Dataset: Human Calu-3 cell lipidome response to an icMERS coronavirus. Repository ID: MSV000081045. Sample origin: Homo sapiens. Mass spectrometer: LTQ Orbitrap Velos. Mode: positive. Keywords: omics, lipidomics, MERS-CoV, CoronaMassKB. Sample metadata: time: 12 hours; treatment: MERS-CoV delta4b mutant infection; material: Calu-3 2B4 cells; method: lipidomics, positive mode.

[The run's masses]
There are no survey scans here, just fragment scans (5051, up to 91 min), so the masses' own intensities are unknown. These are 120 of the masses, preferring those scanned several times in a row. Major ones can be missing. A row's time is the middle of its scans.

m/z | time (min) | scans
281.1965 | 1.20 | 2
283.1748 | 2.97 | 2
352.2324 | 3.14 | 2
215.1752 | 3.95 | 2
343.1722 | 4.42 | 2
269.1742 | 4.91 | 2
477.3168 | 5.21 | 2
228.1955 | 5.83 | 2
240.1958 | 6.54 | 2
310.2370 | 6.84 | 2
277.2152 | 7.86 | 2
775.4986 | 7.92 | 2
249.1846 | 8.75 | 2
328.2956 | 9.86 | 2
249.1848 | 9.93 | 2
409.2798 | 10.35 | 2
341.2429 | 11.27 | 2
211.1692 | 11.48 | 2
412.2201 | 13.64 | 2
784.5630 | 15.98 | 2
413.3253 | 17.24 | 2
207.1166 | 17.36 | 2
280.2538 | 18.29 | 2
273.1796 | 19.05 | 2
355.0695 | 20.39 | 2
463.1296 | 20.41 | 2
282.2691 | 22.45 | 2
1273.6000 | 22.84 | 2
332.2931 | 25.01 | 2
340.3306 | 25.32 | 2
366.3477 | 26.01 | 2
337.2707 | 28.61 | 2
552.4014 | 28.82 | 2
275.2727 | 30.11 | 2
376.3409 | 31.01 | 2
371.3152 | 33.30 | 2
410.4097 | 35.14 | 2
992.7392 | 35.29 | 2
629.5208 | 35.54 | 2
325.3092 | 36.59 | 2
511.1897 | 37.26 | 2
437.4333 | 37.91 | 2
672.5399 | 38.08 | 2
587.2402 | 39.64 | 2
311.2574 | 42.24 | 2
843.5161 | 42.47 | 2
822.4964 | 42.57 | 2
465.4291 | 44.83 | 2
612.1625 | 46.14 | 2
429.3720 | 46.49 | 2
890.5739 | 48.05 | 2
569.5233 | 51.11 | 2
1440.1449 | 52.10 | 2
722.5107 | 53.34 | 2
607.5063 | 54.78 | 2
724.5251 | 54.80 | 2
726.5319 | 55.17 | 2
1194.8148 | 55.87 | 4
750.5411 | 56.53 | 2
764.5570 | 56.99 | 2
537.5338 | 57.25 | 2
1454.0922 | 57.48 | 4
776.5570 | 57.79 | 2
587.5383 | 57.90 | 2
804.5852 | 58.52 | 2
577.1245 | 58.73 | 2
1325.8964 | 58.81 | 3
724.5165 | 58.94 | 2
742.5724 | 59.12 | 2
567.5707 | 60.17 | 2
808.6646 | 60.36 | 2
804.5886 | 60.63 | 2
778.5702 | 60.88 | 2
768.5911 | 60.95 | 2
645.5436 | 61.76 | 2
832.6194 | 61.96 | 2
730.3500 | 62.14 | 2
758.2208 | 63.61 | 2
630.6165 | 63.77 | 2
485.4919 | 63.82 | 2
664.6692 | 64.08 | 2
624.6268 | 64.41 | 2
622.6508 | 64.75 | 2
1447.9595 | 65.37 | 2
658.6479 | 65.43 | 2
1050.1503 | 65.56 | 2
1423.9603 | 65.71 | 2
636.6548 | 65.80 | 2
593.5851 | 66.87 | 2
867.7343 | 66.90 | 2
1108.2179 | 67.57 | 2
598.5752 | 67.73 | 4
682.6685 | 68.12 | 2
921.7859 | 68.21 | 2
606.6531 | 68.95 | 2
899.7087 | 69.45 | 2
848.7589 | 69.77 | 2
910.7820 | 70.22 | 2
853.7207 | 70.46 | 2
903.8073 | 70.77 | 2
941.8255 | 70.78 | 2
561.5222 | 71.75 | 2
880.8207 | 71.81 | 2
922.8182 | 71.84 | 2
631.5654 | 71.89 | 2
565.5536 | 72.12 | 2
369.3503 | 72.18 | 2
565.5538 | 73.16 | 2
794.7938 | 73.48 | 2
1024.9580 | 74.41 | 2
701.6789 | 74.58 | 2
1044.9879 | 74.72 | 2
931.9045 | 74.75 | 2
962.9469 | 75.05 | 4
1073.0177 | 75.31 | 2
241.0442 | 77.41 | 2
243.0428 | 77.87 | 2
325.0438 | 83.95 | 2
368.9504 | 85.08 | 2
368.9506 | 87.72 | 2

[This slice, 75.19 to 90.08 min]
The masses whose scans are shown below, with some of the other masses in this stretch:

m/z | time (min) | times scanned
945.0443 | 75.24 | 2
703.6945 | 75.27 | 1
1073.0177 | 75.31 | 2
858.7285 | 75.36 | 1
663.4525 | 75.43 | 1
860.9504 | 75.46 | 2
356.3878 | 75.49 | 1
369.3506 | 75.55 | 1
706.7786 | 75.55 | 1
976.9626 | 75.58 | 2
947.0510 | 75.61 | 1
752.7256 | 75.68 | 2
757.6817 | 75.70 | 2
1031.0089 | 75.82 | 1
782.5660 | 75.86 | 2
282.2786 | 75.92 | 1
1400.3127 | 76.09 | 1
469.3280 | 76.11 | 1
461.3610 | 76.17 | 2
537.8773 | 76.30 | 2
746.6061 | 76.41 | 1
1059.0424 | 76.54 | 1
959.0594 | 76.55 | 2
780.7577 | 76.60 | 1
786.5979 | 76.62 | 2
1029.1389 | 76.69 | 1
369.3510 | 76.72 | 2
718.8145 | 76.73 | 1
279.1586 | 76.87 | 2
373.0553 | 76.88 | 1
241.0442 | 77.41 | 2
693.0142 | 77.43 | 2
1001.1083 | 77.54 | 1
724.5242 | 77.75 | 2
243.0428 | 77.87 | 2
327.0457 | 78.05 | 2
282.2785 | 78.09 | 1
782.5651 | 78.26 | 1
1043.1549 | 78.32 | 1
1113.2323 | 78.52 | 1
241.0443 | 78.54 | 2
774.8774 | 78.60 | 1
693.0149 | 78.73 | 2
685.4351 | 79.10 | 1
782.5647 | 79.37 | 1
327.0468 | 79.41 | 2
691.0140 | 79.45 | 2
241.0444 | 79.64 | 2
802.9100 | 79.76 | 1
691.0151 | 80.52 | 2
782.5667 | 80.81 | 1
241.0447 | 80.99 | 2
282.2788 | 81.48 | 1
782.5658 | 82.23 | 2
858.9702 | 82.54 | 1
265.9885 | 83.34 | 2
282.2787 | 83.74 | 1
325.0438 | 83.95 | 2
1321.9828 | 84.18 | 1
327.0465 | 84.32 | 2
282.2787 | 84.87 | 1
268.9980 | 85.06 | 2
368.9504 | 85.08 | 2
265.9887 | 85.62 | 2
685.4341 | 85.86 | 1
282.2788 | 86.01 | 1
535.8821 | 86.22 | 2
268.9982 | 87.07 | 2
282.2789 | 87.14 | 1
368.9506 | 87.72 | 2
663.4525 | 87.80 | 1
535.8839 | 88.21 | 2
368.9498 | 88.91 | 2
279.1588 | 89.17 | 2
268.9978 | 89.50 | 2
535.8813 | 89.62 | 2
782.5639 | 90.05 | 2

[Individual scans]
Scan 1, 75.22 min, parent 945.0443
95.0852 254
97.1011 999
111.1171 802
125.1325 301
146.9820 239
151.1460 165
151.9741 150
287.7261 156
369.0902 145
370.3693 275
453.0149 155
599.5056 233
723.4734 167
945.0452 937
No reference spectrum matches. Formula: undetermined. Small ions: 125.1325 C9H17+, 111.1171 C8H15+, 97.1011 C7H13+, 95.0852 C7H11+.

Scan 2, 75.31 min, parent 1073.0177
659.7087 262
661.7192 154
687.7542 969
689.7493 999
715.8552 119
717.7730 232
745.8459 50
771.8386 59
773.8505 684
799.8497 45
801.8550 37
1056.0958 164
Tentative composition C69H134NO6+.

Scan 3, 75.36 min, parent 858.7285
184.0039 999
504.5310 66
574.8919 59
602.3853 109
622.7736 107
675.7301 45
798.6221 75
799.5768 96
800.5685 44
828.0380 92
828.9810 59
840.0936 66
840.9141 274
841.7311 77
Tentative composition C50H101NO7P+. This scan alone may not settle the call.

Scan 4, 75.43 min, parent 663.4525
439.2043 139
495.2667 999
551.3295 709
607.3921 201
Tentatively Tris(2,4-di-tert-butylphenyl)phosphate, CC(C)(C)c1ccc(OP(=O)(Oc2ccc(C(C)(C)C)cc2C(C)(C)C)Oc2ccc(C(C)(C)C)cc2C(C)(C)C)c(C(C)(C)C)c1 (C42H63O4P, [M+H]+). Likely class: Organic phosphoric acids and derivatives.
Peak assignments:
- 439.2043 = C26H32O4P+
- 495.2667 = C30H40O4P+
- 551.3295 = C34H48O4P+
- 607.3921 = C38H56O4P+
Structure candidates for C42H63O4P [M+H]+, most likely first:
- Tris(2,4-di-tert-butylphenyl)phosphate, CC(C)(C)c1ccc(OP(=O)(Oc2ccc(C(C)(C)C)cc2C(C)(C)C)Oc2ccc(C(C)(C)C)cc2C(C)(C)C)c(C(C)(C)C)c1, p=54%
- tris(3,5-ditert-butylphenyl) phosphate, CC(C)(C)c1cc(OP(=O)(Oc2cc(C(C)(C)C)cc(C(C)(C)C)c2)Oc2cc(C(C)(C)C)cc(C(C)(C)C)c2)cc(C(C)(C)C)c1, p=4%
- not listed, p=42%

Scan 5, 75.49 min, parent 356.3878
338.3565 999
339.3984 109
Tentative composition C23H50NO+.

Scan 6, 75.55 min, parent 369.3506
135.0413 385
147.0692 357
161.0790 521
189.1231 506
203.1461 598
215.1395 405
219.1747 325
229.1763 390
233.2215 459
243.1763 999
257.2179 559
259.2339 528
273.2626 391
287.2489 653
Ion formula C27H45+; adduct and structure open. This scan alone may not settle the call. Some main peaks are unassigned, so the spectrum may be mixed.

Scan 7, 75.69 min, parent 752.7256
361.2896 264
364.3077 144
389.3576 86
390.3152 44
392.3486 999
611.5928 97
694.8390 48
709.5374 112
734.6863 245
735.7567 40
Tentative composition C51H94NO2+.

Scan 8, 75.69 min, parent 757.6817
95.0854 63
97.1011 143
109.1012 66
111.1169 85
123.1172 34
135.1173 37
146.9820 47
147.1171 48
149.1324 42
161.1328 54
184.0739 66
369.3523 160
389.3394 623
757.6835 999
Probably CE 24:1, C51H90O2, as [M+Na]+.
Peak assignments:
- 95.0854 = C7H11+
- 97.1011 = C7H13+
- 109.1012 = C8H13+
- 111.1169 = C8H15+
- 123.1172 = C9H15+
- 135.1173 = C10H15+
- 147.1171 = C11H15+
- 149.1324 = C11H17+
- 161.1328 = C12H17+
- 369.3523 = C27H45+
- 389.3394 = C24H46NaO2+
- 757.6835 = precursor

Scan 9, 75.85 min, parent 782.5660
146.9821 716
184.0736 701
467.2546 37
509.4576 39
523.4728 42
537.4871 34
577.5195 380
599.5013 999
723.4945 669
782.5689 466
Lipid PC 34:1 (C42H82NO8P, [M+Na]+); chains and positions are not fixed.
Peak assignments:
- 146.9821 = C2H5NaO4P+
- 523.4728 = C33H63O4+
- 599.5013 = C37H68NaO4+
- 723.4945 = C39H73NaO8P+
- 782.5689 = precursor

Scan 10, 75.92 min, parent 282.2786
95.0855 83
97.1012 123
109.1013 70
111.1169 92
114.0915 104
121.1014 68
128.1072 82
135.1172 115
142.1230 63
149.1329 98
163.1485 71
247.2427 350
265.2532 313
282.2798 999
Lipid FA 18:1 amide (C18H35NO, [M+H]+), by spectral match. The chain is known only by its carbons and double bonds. Belongs to fatty acid amide.
Peak assignments:
- 95.0855 = C7H11+
- 97.1012 = C7H13+
- 109.1013 = C8H13+
- 111.1169 = C8H15+
- 114.0915 = C6H12NO+
- 121.1014 = C9H13+
- 128.1072 = C7H14NO+
- 135.1172 = C10H15+
- 142.1230 = C8H16NO+
- 149.1329 = C11H17+
- 247.2427 = C18H31+
- 265.2532 = C18H33O+
- 282.2798 = precursor

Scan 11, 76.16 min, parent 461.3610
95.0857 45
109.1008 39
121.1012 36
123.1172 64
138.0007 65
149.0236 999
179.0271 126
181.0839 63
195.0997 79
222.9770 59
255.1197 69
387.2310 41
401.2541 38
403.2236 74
Tentative composition C29H49O4+.
Peak assignments:
- 95.0857 = C7H11+
- 123.1172 = C9H15+
- 149.0236 = C8H5O3+
Structure candidates for C29H48O4 [M+H]+, most likely first:
- 1-O-decyl 2-O-undecyl benzene-1,2-dicarboxylate, CCCCCCCCCCCOC(=O)c1ccccc1C(=O)OCCCCCCCCCC, p=11%
- 2-henicosoxycarbonylbenzoic acid, CCCCCCCCCCCCCCCCCCCCCOC(=O)c1ccccc1C(=O)O, p=4%
- not listed, p=85%

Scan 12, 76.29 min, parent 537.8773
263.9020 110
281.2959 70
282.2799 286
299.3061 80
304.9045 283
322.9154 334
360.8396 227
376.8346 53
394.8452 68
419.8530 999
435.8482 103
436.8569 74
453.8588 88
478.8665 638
Reads as inorganic or metal-containing ion.

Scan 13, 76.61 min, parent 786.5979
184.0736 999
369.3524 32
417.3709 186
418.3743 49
[M+H]+ of PC 36:2, C44H84NO8P (rule-based lipid annotation).
Peak assignments:
- 184.0736 = C5H15NO4P+

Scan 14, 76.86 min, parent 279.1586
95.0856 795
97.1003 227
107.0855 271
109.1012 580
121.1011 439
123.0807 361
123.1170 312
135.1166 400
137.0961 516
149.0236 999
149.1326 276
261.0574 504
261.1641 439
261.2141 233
Ion formula C16H23O4+; adduct and structure open.
Peak assignments:
- 95.0856 = C7H11+
- 107.0855 = C8H11+
- 109.1012 = C8H13+
- 121.1011 = C9H13+
- 123.0807 = C8H11O+
- 123.1170 = C9H15+
- 135.1166 = C10H15+
- 137.0961 = C9H13O+
- 149.0236 = C8H5O3+
- 149.1326 = C11H17+

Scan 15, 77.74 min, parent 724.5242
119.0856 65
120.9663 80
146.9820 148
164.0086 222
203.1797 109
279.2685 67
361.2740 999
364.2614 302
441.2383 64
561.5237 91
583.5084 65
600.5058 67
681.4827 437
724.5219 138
Lipid PE O-36:5 (C41H74NO7P, [M+H]+); chains and positions are not fixed.
Peak assignments:
- 119.0856 = C9H11+
- 203.1797 = C15H23+
- 279.2685 = C19H35O+
- 361.2740 = C23H37O3+
- 364.2614 = C18H39NO4P+
- 561.5237 = C37H69O3+
- 583.5084 = C39H67O3+
- 724.5219 = precursor

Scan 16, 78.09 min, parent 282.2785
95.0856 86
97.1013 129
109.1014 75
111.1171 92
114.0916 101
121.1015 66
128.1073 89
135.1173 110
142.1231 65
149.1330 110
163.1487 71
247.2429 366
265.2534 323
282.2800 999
C18H35NO, seen as [M+H]+: FA 18:1 amide.
Peak assignments:
- 95.0856 = C7H11+
- 97.1013 = C7H13+
- 109.1014 = C8H13+
- 111.1171 = C8H15+
- 114.0916 = C6H12NO+
- 121.1015 = C9H13+
- 128.1073 = C7H14NO+
- 135.1173 = C10H15+
- 142.1231 = C8H16NO+
- 149.1330 = C11H17+
- 247.2429 = C18H31+
- 265.2534 = C18H33O+
- 282.2800 = precursor

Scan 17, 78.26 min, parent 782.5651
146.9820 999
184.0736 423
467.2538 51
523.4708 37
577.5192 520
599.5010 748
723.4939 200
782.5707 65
Lipid PC 34:1 (C42H82NO8P, [M+Na]+); chains and positions are not fixed.
Peak assignments:
- 146.9820 = C2H5NaO4P+
- 467.2538 = C23H41NaO6P+
- 599.5010 = C37H68NaO4+
- 723.4939 = C39H73NaO8P+
- 782.5707 = precursor

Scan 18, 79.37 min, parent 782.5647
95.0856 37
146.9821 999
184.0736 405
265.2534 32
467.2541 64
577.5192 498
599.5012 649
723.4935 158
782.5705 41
Lipid PC 34:1 (C42H82NO8P, [M+Na]+); chains and positions are not fixed.
Peak assignments:
- 146.9821 = C2H5NaO4P+
- 467.2541 = C23H41NaO6P+
- 599.5012 = C37H68NaO4+
- 723.4935 = C39H73NaO8P+
- 782.5705 = precursor

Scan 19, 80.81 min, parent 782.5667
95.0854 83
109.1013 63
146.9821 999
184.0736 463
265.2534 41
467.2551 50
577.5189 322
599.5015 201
Lipid PC 34:1 (C42H82NO8P, [M+Na]+); chains and positions are not fixed.
Peak assignments:
- 95.0854 = C7H11+
- 109.1013 = C8H13+
- 146.9821 = C2H5NaO4P+
- 265.2534 = C18H33O+
- 467.2551 = C23H41NaO6P+
- 599.5015 = C37H68NaO4+

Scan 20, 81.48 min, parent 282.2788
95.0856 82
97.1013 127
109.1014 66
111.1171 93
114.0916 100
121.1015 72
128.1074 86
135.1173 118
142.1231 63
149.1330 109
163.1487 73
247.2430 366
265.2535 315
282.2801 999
FA 18:1 amide, C18H35NO, [M+H]+ (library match). Double-bond position and branching are not determined. Class: fatty acid amide.
Peak assignments:
- 95.0856 = C7H11+
- 97.1013 = C7H13+
- 109.1014 = C8H13+
- 111.1171 = C8H15+
- 114.0916 = C6H12NO+
- 121.1015 = C9H13+
- 128.1074 = C7H14NO+
- 135.1173 = C10H15+
- 142.1231 = C8H16NO+
- 149.1330 = C11H17+
- 247.2430 = C18H31+
- 265.2535 = C18H33O+
- 282.2801 = precursor

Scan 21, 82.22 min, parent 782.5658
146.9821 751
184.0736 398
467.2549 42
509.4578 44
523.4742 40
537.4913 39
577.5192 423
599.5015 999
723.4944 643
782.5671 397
Lipid PC 34:1 (C42H82NO8P, [M+Na]+); chains and positions are not fixed.
Peak assignments:
- 146.9821 = C2H5NaO4P+
- 467.2549 = C23H41NaO6P+
- 509.4578 = C32H61O4+
- 523.4742 = C33H63O4+
- 599.5015 = C37H68NaO4+
- 723.4944 = C39H73NaO8P+
- 782.5671 = precursor

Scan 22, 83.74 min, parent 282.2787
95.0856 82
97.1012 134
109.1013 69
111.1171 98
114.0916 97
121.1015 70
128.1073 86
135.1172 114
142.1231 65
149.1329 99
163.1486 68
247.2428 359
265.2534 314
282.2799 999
Lipid FA 18:1 amide (C18H35NO, [M+H]+), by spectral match. Compound class: fatty acid amide.
Peak assignments:
- 95.0856 = C7H11+
- 97.1012 = C7H13+
- 109.1013 = C8H13+
- 111.1171 = C8H15+
- 114.0916 = C6H12NO+
- 121.1015 = C9H13+
- 128.1073 = C7H14NO+
- 135.1172 = C10H15+
- 142.1231 = C8H16NO+
- 149.1329 = C11H17+
- 247.2428 = C18H31+
- 265.2534 = C18H33O+
- 282.2799 = precursor

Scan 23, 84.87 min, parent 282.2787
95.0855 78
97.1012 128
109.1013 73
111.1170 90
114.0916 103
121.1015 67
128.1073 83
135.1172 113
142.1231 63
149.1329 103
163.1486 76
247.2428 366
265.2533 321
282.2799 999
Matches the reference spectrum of FA 18:1 amide: C18H35NO, ion [M+H]+. Double-bond position and branching are not determined.
Peak assignments:
- 95.0855 = C7H11+
- 97.1012 = C7H13+
- 109.1013 = C8H13+
- 111.1170 = C8H15+
- 114.0916 = C6H12NO+
- 121.1015 = C9H13+
- 128.1073 = C7H14NO+
- 135.1172 = C10H15+
- 142.1231 = C8H16NO+
- 149.1329 = C11H17+
- 247.2428 = C18H31+
- 265.2533 = C18H33O+
- 282.2799 = precursor

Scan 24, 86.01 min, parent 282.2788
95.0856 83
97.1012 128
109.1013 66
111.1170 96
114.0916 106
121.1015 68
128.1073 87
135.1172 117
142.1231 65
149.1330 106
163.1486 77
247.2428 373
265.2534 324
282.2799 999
[M+H]+ of FA 18:1 amide, C18H35NO; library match, given at the level the spectrum supports. Double-bond position and branching are not determined. Compound class: fatty acid amide.
Peak assignments:
- 95.0856 = C7H11+
- 97.1012 = C7H13+
- 109.1013 = C8H13+
- 111.1170 = C8H15+
- 114.0916 = C6H12NO+
- 121.1015 = C9H13+
- 128.1073 = C7H14NO+
- 135.1172 = C10H15+
- 142.1231 = C8H16NO+
- 149.1330 = C11H17+
- 247.2428 = C18H31+
- 265.2534 = C18H33O+
- 282.2799 = precursor

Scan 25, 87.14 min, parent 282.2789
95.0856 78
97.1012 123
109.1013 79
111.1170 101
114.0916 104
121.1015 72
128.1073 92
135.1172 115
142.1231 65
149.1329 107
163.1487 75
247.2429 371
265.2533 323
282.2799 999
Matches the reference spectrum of FA 18:1 amide: C18H35NO, ion [M+H]+.
Peak assignments:
- 95.0856 = C7H11+
- 97.1012 = C7H13+
- 109.1013 = C8H13+
- 111.1170 = C8H15+
- 114.0916 = C6H12NO+
- 121.1015 = C9H13+
- 128.1073 = C7H14NO+
- 135.1172 = C10H15+
- 142.1231 = C8H16NO+
- 149.1329 = C11H17+
- 247.2429 = C18H31+
- 265.2533 = C18H33O+
- 282.2799 = precursor

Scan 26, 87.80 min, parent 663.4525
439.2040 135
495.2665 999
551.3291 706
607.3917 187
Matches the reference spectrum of Tris(2,4-di-tert-butylphenyl)phosphate. Formula C42H63O4P, ion [M+H]+, structure CC(C)(C)c1cc(C(C)(C)C)ccc1OP(=O)(Oc1ccc(C(C)(C)C)cc1C(C)(C)C)Oc1ccc(C(C)(C)C)cc1C(C)(C)C. Belongs to Organic acids and derivatives > Organic phosphoric acids and derivatives.
Peak assignments:
- 439.2040 = C26H32O4P+
- 495.2665 = C30H40O4P+
- 551.3291 = C34H48O4P+
- 607.3917 = C38H56O4P+

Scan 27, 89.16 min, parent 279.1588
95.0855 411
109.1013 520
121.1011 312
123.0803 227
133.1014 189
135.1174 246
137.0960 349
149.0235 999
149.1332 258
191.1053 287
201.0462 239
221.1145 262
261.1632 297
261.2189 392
C16H23O4+; most likely C16H22O4 as [M+H]+. No structure assigned. Likely class: Benzene and substituted derivatives.
Peak assignments:
- 95.0855 = C7H11+
- 109.1013 = C8H13+
- 121.1011 = C9H13+
- 123.0803 = C8H11O+
- 133.1014 = C10H13+
- 135.1174 = C10H15+
- 137.0960 = C9H13O+
- 149.0235 = C8H5O3+
- 149.1332 = C11H17+

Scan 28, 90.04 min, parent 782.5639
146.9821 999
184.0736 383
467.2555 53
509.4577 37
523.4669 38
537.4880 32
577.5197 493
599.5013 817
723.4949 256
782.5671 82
Lipid PC 34:1 (C42H82NO8P, [M+Na]+); chains and positions are not fixed.
Peak assignments:
- 146.9821 = C2H5NaO4P+
- 467.2555 = C23H41NaO6P+
- 599.5013 = C37H68NaO4+
- 723.4949 = C39H73NaO8P+
- 782.5671 = precursor

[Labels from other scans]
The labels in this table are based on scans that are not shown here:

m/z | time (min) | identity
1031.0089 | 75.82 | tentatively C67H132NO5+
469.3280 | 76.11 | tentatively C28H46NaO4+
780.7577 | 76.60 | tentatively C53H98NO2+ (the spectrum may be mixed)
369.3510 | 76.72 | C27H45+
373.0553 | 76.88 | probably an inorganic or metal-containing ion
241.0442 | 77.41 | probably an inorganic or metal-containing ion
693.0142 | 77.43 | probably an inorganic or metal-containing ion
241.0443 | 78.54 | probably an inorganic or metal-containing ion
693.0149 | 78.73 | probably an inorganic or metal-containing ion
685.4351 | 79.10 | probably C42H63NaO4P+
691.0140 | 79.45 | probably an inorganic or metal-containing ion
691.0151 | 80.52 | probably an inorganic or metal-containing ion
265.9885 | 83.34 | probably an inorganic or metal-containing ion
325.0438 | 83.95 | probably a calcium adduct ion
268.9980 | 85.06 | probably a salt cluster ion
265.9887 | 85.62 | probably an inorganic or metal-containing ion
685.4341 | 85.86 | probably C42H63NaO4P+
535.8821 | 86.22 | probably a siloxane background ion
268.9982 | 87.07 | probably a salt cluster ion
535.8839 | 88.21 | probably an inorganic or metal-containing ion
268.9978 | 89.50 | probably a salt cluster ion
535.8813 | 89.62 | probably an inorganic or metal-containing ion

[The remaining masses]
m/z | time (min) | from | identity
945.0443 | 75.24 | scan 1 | unknown
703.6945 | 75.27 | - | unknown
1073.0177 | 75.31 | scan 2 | tentatively C69H134NO6+
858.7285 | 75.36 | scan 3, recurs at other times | tentatively C50H101NO7P+ (perhaps background, or a peak's tail)
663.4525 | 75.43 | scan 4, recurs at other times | tentatively Tris(2,4-di-tert-butylphenyl)phosphate, C42H63O4P [M+H]+, usually a lab contaminant (perhaps background, or a peak's tail)
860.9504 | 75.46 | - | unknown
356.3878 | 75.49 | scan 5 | tentatively C23H50NO+
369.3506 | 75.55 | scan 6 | probably C27H45+ (the spectrum may be mixed)
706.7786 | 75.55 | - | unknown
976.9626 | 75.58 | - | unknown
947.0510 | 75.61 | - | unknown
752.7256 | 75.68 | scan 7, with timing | probably [M+NH4]+ of the molecule that gives 757.6817 (likely CE 24:1)
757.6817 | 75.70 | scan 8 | likely CE 24:1, C51H90O2 [M+Na]+
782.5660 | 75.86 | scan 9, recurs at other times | PC 34:1, C42H82NO8P [M+Na]+ (perhaps background, or a peak's tail)
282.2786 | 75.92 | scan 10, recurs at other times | putatively FA 18:1 amide, C18H35NO [M+H]+, usually a lab contaminant (perhaps background, or a peak's tail)
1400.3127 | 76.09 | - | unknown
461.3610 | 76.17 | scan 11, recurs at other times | tentatively C29H49O4+ (perhaps background, or a peak's tail)
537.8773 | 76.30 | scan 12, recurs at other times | probably an inorganic or metal-containing ion (perhaps background, or a peak's tail)
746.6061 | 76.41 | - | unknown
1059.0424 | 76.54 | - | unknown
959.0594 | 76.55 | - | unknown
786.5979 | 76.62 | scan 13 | PC 36:2, C44H84NO8P [M+H]+
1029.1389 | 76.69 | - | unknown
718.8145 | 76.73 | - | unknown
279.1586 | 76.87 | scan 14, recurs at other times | C16H23O4+ (perhaps background, or a peak's tail)
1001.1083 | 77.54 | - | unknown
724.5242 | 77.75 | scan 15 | PE O-36:5, C41H74NO7P [M+H]+
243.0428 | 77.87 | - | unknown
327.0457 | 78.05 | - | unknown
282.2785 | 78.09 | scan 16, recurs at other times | putatively FA 18:1 amide, C18H35NO [M+H]+, usually a lab contaminant (perhaps background, or a peak's tail)
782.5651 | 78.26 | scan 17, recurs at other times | PC 34:1, C42H82NO8P [M+Na]+ (perhaps background, or a peak's tail)
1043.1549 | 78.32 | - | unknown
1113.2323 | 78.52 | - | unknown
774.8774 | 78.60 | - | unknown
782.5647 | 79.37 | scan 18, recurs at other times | PC 34:1, C42H82NO8P [M+Na]+ (perhaps background, or a peak's tail)
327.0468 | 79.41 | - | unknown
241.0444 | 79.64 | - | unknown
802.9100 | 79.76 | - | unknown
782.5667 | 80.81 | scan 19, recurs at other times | PC 34:1, C42H82NO8P [M+Na]+ (perhaps background, or a peak's tail)
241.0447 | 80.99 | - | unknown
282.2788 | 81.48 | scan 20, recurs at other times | putatively FA 18:1 amide, C18H35NO [M+H]+, usually a lab contaminant (perhaps background, or a peak's tail)
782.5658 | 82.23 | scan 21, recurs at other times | PC 34:1, C42H82NO8P [M+Na]+ (perhaps background, or a peak's tail)
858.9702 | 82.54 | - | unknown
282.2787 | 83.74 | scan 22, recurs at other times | putatively FA 18:1 amide, C18H35NO [M+H]+, usually a lab contaminant (perhaps background, or a peak's tail)
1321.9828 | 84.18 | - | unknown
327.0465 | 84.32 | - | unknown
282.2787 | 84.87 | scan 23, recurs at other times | putatively FA 18:1 amide, C18H35NO [M+H]+, usually a lab contaminant (perhaps background, or a peak's tail)
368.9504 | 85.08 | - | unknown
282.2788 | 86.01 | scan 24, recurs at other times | putatively FA 18:1 amide, C18H35NO [M+H]+, usually a lab contaminant (perhaps background, or a peak's tail)
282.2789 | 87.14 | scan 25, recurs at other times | putatively FA 18:1 amide, C18H35NO [M+H]+, usually a lab contaminant (perhaps background, or a peak's tail)
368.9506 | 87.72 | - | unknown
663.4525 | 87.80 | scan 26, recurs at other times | putatively Tris(2,4-di-tert-butylphenyl)phosphate, C42H63O4P [M+H]+, usually a lab contaminant (perhaps background, or a peak's tail)
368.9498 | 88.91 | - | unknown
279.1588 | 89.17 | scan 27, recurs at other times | probably C16H22O4 [M+H]+ (perhaps background, or a peak's tail)
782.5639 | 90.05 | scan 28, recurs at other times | PC 34:1, C42H82NO8P [M+Na]+ (perhaps background, or a peak's tail)

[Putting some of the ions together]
- At 75.70 min, 2 masses probably come from one molecule, likely CE 24:1 (C51H90O2): 757.6817 [M+Na]+ and 752.7256 [M+NH4]+.